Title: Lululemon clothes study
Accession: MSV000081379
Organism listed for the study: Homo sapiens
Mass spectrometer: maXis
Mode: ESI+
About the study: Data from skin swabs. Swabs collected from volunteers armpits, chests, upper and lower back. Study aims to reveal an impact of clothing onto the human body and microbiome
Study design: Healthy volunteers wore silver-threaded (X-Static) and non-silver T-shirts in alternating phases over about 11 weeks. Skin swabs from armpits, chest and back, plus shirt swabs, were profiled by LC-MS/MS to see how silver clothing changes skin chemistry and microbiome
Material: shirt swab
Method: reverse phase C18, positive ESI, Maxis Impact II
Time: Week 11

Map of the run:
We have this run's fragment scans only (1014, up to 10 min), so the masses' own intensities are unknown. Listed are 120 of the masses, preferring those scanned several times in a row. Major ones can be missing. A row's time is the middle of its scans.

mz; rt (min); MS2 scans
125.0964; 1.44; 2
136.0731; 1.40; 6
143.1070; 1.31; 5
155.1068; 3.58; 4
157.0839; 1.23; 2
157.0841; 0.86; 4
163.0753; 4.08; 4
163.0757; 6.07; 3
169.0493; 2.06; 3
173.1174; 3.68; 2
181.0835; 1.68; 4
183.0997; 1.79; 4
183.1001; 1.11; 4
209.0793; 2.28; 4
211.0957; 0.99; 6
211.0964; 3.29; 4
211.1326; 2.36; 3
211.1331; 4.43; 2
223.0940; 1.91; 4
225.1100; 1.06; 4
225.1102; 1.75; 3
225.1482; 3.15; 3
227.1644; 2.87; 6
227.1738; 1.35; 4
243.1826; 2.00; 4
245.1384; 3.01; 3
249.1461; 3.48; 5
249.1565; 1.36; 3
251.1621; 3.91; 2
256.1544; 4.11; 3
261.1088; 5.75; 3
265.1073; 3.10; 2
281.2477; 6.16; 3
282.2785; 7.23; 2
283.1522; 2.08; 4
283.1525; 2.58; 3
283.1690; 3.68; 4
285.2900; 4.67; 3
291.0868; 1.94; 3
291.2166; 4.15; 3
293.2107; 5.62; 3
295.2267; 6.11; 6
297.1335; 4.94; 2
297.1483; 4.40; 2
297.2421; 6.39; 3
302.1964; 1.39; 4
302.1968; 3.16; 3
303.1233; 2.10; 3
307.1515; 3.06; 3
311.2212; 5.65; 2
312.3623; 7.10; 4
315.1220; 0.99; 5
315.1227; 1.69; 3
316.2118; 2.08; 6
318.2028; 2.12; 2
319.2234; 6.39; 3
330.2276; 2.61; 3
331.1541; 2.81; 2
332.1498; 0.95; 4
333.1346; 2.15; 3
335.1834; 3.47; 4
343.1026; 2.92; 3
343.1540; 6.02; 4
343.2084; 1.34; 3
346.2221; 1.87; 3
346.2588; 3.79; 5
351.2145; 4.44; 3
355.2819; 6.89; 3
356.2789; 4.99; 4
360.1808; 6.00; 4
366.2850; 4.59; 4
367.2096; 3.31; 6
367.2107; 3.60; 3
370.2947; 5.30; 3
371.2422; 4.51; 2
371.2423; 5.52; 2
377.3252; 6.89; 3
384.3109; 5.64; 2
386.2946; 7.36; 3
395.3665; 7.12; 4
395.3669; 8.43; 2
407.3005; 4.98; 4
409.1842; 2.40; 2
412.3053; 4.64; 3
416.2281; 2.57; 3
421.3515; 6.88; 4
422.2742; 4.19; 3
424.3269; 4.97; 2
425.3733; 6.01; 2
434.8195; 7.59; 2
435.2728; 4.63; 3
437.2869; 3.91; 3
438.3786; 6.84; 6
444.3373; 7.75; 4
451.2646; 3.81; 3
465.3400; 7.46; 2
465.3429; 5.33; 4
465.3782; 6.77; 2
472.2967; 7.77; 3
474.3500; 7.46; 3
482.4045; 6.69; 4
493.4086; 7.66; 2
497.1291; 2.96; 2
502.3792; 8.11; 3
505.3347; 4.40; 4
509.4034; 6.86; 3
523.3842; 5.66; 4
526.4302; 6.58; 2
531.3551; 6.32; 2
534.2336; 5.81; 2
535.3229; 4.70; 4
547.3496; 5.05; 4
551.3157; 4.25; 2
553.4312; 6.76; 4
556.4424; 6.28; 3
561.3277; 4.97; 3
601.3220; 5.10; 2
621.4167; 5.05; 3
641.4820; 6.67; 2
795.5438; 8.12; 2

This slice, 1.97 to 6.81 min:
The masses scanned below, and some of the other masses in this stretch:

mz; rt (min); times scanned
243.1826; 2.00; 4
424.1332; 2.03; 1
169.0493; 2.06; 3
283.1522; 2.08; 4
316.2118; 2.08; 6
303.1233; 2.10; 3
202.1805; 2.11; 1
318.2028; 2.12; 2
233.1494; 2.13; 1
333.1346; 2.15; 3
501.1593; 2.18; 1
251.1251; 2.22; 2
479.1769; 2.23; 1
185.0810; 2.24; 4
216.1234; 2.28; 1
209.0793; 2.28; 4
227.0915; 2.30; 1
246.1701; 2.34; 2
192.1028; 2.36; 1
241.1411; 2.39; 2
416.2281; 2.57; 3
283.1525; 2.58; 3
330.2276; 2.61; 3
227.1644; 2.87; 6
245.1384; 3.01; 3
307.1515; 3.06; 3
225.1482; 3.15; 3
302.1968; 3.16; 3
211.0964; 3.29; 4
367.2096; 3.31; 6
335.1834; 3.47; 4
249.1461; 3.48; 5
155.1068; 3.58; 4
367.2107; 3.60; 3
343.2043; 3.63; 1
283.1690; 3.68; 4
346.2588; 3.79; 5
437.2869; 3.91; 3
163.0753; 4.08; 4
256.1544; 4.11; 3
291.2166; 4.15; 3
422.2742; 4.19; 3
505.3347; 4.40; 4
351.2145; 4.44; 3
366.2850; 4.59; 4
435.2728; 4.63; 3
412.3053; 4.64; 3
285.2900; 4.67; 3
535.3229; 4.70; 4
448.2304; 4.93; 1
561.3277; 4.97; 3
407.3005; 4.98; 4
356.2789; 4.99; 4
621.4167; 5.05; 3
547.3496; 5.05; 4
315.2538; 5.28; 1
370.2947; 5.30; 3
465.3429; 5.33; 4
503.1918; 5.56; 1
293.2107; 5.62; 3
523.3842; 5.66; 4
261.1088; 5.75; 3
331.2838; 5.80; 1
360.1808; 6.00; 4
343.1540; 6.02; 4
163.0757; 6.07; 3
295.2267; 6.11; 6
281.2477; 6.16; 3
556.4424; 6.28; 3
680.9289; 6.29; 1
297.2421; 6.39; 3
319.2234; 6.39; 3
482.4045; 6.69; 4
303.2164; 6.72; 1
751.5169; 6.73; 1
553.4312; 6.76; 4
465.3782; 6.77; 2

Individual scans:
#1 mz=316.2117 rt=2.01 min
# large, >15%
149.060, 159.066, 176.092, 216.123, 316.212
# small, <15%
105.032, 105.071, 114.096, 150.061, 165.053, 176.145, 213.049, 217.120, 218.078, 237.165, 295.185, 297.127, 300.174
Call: Tentative composition C16H30NO5+. A better scan would help confirm this.

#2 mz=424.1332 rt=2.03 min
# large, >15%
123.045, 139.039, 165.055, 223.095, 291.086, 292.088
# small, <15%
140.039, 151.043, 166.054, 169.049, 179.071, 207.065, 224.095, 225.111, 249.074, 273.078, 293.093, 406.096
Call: Likely formula C20H22O10 ([M+H]+, ion C20H23O10+). The selected precursor is its M+1 isotope peak.

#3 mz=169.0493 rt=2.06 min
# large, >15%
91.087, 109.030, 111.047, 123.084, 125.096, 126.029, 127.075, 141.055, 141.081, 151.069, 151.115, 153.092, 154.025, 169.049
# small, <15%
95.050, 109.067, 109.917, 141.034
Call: Tentative composition C8H9O4+. Much of the strong signal is not assigned to this ion.

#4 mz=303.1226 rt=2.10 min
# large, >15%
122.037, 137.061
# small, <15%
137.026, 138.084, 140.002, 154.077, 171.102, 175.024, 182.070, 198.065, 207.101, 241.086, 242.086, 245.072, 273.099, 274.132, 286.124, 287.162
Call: Tentative composition C17H19O5+.
Fragment ions:
137.061: C8H9O2+
171.102: C9H15O3+
207.101: C12H15O3+
241.086: C15H13O3+

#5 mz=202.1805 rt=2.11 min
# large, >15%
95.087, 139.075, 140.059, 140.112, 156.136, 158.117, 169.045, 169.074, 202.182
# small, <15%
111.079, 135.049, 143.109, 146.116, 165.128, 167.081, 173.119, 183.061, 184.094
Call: Tentative composition C11H24NO2+. Much of the strong signal is not assigned to this ion.

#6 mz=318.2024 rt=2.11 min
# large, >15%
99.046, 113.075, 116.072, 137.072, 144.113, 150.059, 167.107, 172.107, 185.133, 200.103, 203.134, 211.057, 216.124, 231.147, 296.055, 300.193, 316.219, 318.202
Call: Candidate ion formulas, none certain: C14H28N3O5+ 0.27. Mass differences fit H2O to 300.193. Small ions: 116.072 C5H10NO2+.

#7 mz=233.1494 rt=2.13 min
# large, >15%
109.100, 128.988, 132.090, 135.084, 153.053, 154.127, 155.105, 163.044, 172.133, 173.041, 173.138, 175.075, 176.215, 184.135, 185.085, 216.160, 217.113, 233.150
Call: Tentative composition C10H21N2O4+. Another ion of the same compound would help confirm this. Much of the strong signal is not assigned to this ion.

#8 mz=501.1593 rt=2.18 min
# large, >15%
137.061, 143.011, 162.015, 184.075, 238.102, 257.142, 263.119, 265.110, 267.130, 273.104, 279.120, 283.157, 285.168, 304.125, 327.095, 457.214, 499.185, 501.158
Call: Likely Kelampayoside A, COc1cc(OC2OC(COC3OCC(O)(CO)C3O)C(O)C(O)C2O)cc(OC)c1OC or a close isomer (C20H30O13, [M+Na]+). Class: Organooxygen compounds. Another ion of the same compound would help confirm this.
Fragment ions:
137.061: C8H9O2+
143.011: C7H4NaO2+
265.110: C14H17O5+
283.157: C15H23O5+
327.095: C11H19O11+
501.158: C20H30NaO13+ precursor

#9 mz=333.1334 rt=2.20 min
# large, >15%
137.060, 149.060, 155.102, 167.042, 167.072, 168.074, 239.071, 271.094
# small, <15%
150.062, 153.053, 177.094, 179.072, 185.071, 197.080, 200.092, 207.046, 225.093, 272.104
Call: Tentative composition C18H21O6+.
Fragment ions:
137.060: C8H9O2+
149.060: C9H9O2+
167.072: C9H11O3+
179.072: C10H11O3+
197.080: C10H13O4+
225.093: C15H13O2+
239.071: C15H11O3+
271.094: C16H15O4+

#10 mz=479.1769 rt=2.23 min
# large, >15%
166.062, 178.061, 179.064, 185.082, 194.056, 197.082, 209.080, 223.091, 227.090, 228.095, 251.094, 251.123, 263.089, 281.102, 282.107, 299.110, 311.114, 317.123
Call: Elutes with scan 8, and the two masses fit one molecule, C20H30O13, as [M+Na]+ there and [M+H]+ here. Likely Kelampayoside A, COc1cc(OC2OC(COC3OCC(O)(CO)C3O)C(O)C(O)C2O)cc(OC)c1OC or a close isomer (C20H30O13, [M+H]+). Class: Organooxygen compounds.
Candidates for C20H30O13 [M+H]+, with the chance of each:
Kelampayoside A, COc1cc(OC2OC(COC3OCC(O)(CO)C3O)C(O)C(O)C2O)cc(OC)c1OC (23%)
COc1cc(OC2OC(COC3OCC(O)C(O)C3O)C(O)C(O)C2O)cc(OC)c1OC (3%)
other (74%)
Fragment ions:
185.082: C9H13O4+
197.082: C10H13O4+
209.080: C11H13O4+
227.090: C11H15O5+
251.094: C13H15O5+
263.089: C14H15O5+
281.102: C14H17O6+
299.110: C14H19O7+
311.114: C15H19O7+
317.123: C14H21O8+

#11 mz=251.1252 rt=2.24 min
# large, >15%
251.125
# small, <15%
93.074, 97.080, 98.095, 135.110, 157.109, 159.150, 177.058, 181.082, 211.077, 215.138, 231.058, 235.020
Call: Tentative composition C12H20NaO4+. A better scan would help confirm this.

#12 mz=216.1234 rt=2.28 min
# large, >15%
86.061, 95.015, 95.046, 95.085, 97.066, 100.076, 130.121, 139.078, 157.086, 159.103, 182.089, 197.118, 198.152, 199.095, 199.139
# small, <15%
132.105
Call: Tentative composition C10H18NO4+. A better scan would help confirm this.

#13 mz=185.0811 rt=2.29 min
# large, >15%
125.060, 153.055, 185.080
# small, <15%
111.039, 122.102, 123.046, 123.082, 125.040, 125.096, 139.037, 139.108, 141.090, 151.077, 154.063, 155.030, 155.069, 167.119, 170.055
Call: Likely formula C9H12O4 ([M+H]+, ion C9H13O4+).
Candidates for C9H12O4 [M+H]+, with the chance of each:
3,4,5-Trimethoxyphenol, COc1cc(O)cc(OC)c1OC (12%)
2,4-dimethoxy-6-methylbenzene-1,3-diol, COc1cc(C)c(O)c(OC)c1O (4%)
2,3,5-trimethoxyphenol, COc1cc(O)c(OC)c(OC)c1 (4%)
other (80%)
Fragment ions:
123.046: C7H7O2+
123.082: C8H11O+
125.060: C7H9O2+
141.090: C8H13O2+
153.055: C8H9O3+
185.080: C9H13O4+ precursor

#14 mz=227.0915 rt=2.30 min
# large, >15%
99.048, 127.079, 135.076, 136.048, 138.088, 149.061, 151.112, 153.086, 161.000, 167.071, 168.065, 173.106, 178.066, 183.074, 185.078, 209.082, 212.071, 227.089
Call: Tentative composition C11H15O5+. Much of the strong signal is not assigned to this ion.

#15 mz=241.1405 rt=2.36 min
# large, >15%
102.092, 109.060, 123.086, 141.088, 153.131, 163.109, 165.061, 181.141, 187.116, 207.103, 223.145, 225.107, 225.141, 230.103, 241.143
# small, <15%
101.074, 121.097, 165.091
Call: Tentative composition C13H21O4+. A better scan would help confirm this. Much of the strong signal is not assigned to this ion.

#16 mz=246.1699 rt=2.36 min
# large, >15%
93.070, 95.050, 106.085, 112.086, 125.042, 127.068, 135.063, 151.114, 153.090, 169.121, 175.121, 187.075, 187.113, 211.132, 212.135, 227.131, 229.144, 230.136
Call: Tentative composition C12H24NO4+. Much of the strong signal is not assigned to this ion.

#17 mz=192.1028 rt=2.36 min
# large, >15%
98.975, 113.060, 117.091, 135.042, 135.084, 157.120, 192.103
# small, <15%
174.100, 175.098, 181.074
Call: Tentative composition C11H14NO2+. A better scan would help confirm this.

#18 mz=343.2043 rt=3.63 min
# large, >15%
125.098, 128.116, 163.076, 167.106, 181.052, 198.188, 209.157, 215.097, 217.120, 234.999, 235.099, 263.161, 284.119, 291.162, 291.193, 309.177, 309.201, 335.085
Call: Small ions: 125.098 C8H13O+.

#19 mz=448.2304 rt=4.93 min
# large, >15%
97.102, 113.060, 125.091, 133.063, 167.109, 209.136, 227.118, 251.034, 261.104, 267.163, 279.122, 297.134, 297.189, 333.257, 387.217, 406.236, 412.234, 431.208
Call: Tentative composition C24H34NO7+. Another ion of the same compound would help confirm this.
Fragment ions:
97.102: C7H13+
113.060: C6H9O2+
167.109: C10H15O2+
209.136: C9H21O5+
279.122: C15H19O5+
297.134: C15H21O6+
387.217: C23H31O5+
431.208: C24H31O7+

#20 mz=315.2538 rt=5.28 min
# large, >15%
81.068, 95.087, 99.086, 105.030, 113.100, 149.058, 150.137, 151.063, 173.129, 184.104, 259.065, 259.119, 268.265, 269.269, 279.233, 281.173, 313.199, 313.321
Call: Tentative composition C18H35O4+. The call may need more than this one scan. Much of the strong signal is not assigned to this ion.

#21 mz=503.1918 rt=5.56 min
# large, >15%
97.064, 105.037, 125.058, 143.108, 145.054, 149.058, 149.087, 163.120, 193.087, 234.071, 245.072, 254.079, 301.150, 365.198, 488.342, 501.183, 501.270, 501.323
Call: Not annotated.

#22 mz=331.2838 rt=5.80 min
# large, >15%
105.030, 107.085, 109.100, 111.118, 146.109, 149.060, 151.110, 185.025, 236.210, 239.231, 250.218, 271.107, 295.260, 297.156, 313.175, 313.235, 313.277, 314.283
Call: Tentative composition C19H39O4+.

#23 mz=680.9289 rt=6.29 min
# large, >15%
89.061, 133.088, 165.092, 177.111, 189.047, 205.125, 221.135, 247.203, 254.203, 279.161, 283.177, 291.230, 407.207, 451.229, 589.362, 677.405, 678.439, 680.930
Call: Small ions: 89.061 C4H9O2+. Commonly read as 89.061 (polyethylene glycol unit), though other structures fit.

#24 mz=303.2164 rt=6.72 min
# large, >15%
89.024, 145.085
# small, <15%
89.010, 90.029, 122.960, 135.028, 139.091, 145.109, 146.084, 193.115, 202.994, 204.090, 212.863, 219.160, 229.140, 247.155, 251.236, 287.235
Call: Tentative composition C16H31O5+.
Candidates for C16H30O5 [M+H]+, with the chance of each:
tert-butyl 2-(hydroxymethyl)-6-(oxan-2-yloxy)hexanoate, CC(C)(C)OC(=O)C(CO)CCCCOC1CCCCO1 (15%)
other (85%)
Fragment ions:
89.024: C3H5O3+
135.028: C4H7O5+
145.085: C7H13O3+
219.160: C11H23O4+
247.155: C12H23O5+

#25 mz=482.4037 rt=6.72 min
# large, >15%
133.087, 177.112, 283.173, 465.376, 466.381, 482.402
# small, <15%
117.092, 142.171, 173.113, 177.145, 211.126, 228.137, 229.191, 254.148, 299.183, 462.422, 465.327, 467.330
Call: Likely formula C25H52O7 ([M+NH4]+, ion C25H56NO7+). Class: Organooxygen compounds. A better scan would help confirm this.
Candidates for C25H52O7 [M+NH4]+, with the chance of each:
CCCCCCCCCCCCCOCCOCCOCCOCCOCCOCCO (27%)
CC(C)CCCCCCCCCCOCCOCCOCCOCCOCCOCCO (12%)
other (61%)
Fragment ions:
117.092: C6H13O2+
283.173: C12H27O7+
465.376: C25H53O7+
482.402: C25H56NO7+ precursor

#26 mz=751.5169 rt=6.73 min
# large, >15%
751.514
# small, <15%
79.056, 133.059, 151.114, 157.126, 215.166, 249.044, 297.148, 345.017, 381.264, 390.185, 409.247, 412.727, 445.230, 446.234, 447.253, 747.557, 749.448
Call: Tentative composition C37H76NaO13+. Another ion of the same compound would help confirm this.
Fragment ions:
79.056: C6H7+
215.166: C12H23O3+
445.230: C18H37O12+
447.253: C20H40NaO9+
751.514: C37H76NaO13+ precursor

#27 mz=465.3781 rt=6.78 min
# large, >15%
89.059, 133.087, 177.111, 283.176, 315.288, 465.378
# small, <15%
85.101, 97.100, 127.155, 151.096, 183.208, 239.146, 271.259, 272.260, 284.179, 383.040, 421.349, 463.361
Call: Comes out with scan 25, and the two masses fit one molecule, C25H52O7, as [M+NH4]+ there and [M+H]+ here. The ion is then C25H53O7+.
Candidates for C25H52O7 [M+H]+, with the chance of each:
CCCCCCCCCCCCCOCCOCCOCCOCCOCCOCCO (38%)
CCCCCCCC(CCCCC)OCCOCCOCCOCCOCCOCCO (5%)
CCCCCCC(CCCCC)COCCOCCOCCOCCOCCOCCO (5%)
CC(C)CCCCCCCCCCOCCOCCOCCOCCOCCOCCO (5%)
CCCCCCCCC(CCCC)OCCOCCOCCOCCOCCOCCO (4%)
other (43%)
Fragment ions:
85.101: C6H13+
97.100: C7H13+
151.096: C6H15O4+
283.176: C12H27O7+
315.288: C19H39O3+
421.349: C23H49O6+
465.378: C25H53O7+ precursor

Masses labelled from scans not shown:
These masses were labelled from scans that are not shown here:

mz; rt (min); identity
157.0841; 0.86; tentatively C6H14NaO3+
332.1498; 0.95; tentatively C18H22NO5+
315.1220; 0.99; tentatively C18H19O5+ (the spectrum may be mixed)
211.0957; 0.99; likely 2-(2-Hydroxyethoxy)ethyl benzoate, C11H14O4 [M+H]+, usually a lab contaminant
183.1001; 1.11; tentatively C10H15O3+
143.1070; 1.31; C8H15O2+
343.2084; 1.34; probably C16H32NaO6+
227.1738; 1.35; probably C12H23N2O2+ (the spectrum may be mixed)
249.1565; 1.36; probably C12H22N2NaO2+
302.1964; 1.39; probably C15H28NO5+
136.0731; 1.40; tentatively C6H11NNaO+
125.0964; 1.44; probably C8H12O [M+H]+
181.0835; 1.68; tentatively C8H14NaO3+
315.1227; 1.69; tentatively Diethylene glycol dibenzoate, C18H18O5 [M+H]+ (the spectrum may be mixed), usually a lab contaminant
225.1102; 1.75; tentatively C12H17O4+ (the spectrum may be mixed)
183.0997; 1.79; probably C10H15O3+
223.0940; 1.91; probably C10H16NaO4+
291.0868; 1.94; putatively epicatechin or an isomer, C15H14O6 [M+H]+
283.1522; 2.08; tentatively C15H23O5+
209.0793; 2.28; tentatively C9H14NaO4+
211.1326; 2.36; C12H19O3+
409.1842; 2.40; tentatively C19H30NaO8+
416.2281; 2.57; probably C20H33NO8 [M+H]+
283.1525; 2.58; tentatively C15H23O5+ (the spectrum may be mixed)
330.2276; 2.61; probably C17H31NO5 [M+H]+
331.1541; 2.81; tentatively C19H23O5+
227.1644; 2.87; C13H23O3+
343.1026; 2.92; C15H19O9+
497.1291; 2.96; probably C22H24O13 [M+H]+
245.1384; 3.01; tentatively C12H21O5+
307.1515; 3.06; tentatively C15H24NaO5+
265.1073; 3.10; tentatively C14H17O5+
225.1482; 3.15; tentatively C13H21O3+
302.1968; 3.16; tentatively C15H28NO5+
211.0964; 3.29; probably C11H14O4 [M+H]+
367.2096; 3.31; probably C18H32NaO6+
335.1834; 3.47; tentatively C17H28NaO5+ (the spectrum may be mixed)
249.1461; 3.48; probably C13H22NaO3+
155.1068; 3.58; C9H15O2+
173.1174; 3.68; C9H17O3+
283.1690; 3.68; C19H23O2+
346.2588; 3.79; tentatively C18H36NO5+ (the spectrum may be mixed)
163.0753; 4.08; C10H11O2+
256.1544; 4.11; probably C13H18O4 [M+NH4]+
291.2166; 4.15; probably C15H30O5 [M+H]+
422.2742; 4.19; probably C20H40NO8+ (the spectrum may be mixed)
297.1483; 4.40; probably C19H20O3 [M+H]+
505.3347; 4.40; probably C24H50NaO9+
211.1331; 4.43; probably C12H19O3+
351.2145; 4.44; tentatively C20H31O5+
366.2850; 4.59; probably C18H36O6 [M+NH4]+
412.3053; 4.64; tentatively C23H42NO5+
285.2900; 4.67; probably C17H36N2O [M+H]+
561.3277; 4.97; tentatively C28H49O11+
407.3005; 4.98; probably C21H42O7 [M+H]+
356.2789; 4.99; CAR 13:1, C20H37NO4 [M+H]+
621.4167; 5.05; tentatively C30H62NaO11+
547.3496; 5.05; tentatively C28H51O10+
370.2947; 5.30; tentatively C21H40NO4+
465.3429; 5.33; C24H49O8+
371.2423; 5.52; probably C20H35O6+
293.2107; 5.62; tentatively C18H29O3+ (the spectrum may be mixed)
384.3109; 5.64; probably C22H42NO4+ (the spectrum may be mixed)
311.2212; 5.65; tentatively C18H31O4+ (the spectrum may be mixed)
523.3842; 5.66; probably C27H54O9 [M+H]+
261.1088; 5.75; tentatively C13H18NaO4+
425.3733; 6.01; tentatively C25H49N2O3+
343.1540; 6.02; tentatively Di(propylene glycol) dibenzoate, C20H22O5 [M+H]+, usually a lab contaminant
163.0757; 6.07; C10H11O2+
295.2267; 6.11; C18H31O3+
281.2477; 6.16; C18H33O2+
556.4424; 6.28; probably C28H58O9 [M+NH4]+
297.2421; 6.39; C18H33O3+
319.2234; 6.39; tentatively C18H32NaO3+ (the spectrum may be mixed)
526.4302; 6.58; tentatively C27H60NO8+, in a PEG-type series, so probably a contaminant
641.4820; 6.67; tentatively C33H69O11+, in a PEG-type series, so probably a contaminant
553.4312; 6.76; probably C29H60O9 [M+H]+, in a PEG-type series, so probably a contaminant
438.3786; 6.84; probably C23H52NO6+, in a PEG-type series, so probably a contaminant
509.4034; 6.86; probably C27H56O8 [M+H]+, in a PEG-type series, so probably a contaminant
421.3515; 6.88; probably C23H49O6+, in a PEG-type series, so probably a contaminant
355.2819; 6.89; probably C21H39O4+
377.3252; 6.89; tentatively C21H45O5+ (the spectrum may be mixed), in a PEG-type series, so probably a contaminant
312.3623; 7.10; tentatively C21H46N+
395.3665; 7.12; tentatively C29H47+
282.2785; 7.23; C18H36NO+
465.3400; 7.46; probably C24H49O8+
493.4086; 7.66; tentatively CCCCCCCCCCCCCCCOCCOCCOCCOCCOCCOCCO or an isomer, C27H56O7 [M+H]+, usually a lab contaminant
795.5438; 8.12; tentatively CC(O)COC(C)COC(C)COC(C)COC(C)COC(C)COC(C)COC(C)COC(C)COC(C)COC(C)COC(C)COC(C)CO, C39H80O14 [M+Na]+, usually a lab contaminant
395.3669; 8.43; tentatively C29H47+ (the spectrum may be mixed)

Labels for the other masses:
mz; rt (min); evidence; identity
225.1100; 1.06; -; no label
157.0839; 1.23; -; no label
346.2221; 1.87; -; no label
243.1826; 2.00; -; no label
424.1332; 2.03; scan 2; perhaps an isotope peak of C20H23O10+
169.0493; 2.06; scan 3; tentatively C8H9O4+ (the spectrum may be mixed)
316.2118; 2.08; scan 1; tentatively C16H30NO5+
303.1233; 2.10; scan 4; tentatively C17H19O5+
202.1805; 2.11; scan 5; tentatively C11H24NO2+ (the spectrum may be mixed)
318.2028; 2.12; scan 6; no label
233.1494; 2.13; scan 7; tentatively C10H21N2O4+ (the spectrum may be mixed)
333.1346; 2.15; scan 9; tentatively C18H21O6+
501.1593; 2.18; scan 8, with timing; probably [M+Na]+ of the molecule that gives 479.1769 (likely Kelampayoside A or an isomer)
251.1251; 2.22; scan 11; tentatively C12H20NaO4+
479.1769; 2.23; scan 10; likely Kelampayoside A or an isomer, C20H30O13 [M+H]+
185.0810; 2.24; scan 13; probably C9H12O4 [M+H]+
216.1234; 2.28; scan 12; tentatively C10H18NO4+
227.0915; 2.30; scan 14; tentatively C11H15O5+ (the spectrum may be mixed)
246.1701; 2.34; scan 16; tentatively C12H24NO4+ (the spectrum may be mixed)
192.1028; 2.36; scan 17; tentatively C11H14NO2+
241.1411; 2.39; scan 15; tentatively C13H21O4+ (the spectrum may be mixed)
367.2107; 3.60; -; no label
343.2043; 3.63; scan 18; no label
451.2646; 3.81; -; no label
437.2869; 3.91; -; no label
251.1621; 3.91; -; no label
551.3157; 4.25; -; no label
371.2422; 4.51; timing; probably [M+Na]+ of the molecule that gives 366.2850 (C18H36O6)
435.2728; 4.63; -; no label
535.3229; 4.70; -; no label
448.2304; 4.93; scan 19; tentatively C24H34NO7+
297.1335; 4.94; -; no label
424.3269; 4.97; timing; probably [M+NH4]+ of the molecule that gives 407.3005 (C21H42O7)
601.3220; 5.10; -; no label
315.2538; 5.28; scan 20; tentatively C18H35O4+ (the spectrum may be mixed)
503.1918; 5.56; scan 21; no label
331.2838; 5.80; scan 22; tentatively C19H39O4+
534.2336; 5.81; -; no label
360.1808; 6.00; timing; probably [M+NH4]+ of the molecule that gives 343.1540 (tentatively Di(propylene glycol) dibenzoate), usually a lab contaminant
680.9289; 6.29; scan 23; no label
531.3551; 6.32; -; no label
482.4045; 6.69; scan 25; probably C25H52O7 [M+NH4]+, in a PEG-type series, so probably a contaminant
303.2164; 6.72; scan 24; tentatively C16H31O5+
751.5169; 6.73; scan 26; tentatively C37H76NaO13+
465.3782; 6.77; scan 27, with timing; probably [M+H]+ of the molecule that gives 482.4045 (C25H52O7), in a PEG-type series, so probably a contaminant
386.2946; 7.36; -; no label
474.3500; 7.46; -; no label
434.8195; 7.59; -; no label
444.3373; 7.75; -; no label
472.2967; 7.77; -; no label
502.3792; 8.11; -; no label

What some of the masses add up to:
- At 2.23 min, 2 masses probably come from one molecule, likely Kelampayoside A or an isomer (C20H30O13): 479.1769 [M+H]+ and 501.1593 [M+Na]+.
- At 4.59 min, 2 masses probably come from one molecule, C18H36O6: 366.2850 [M+NH4]+ and 371.2422 [M+Na]+.
- At 4.98 min, 2 masses probably come from one molecule, C21H42O7: 407.3005 [M+H]+ and 424.3269 [M+NH4]+.
- At 6.02 min, 2 masses probably come from one molecule, tentatively Di(propylene glycol) dibenzoate (C20H22O5), usually a lab contaminant: 343.1540 [M+H]+ and 360.1808 [M+NH4]+.
- At 6.69 min, 2 masses probably come from one molecule, C25H52O7, in a PEG-type series, so probably a contaminant: 482.4045 [M+NH4]+ and 465.3782 [M+H]+.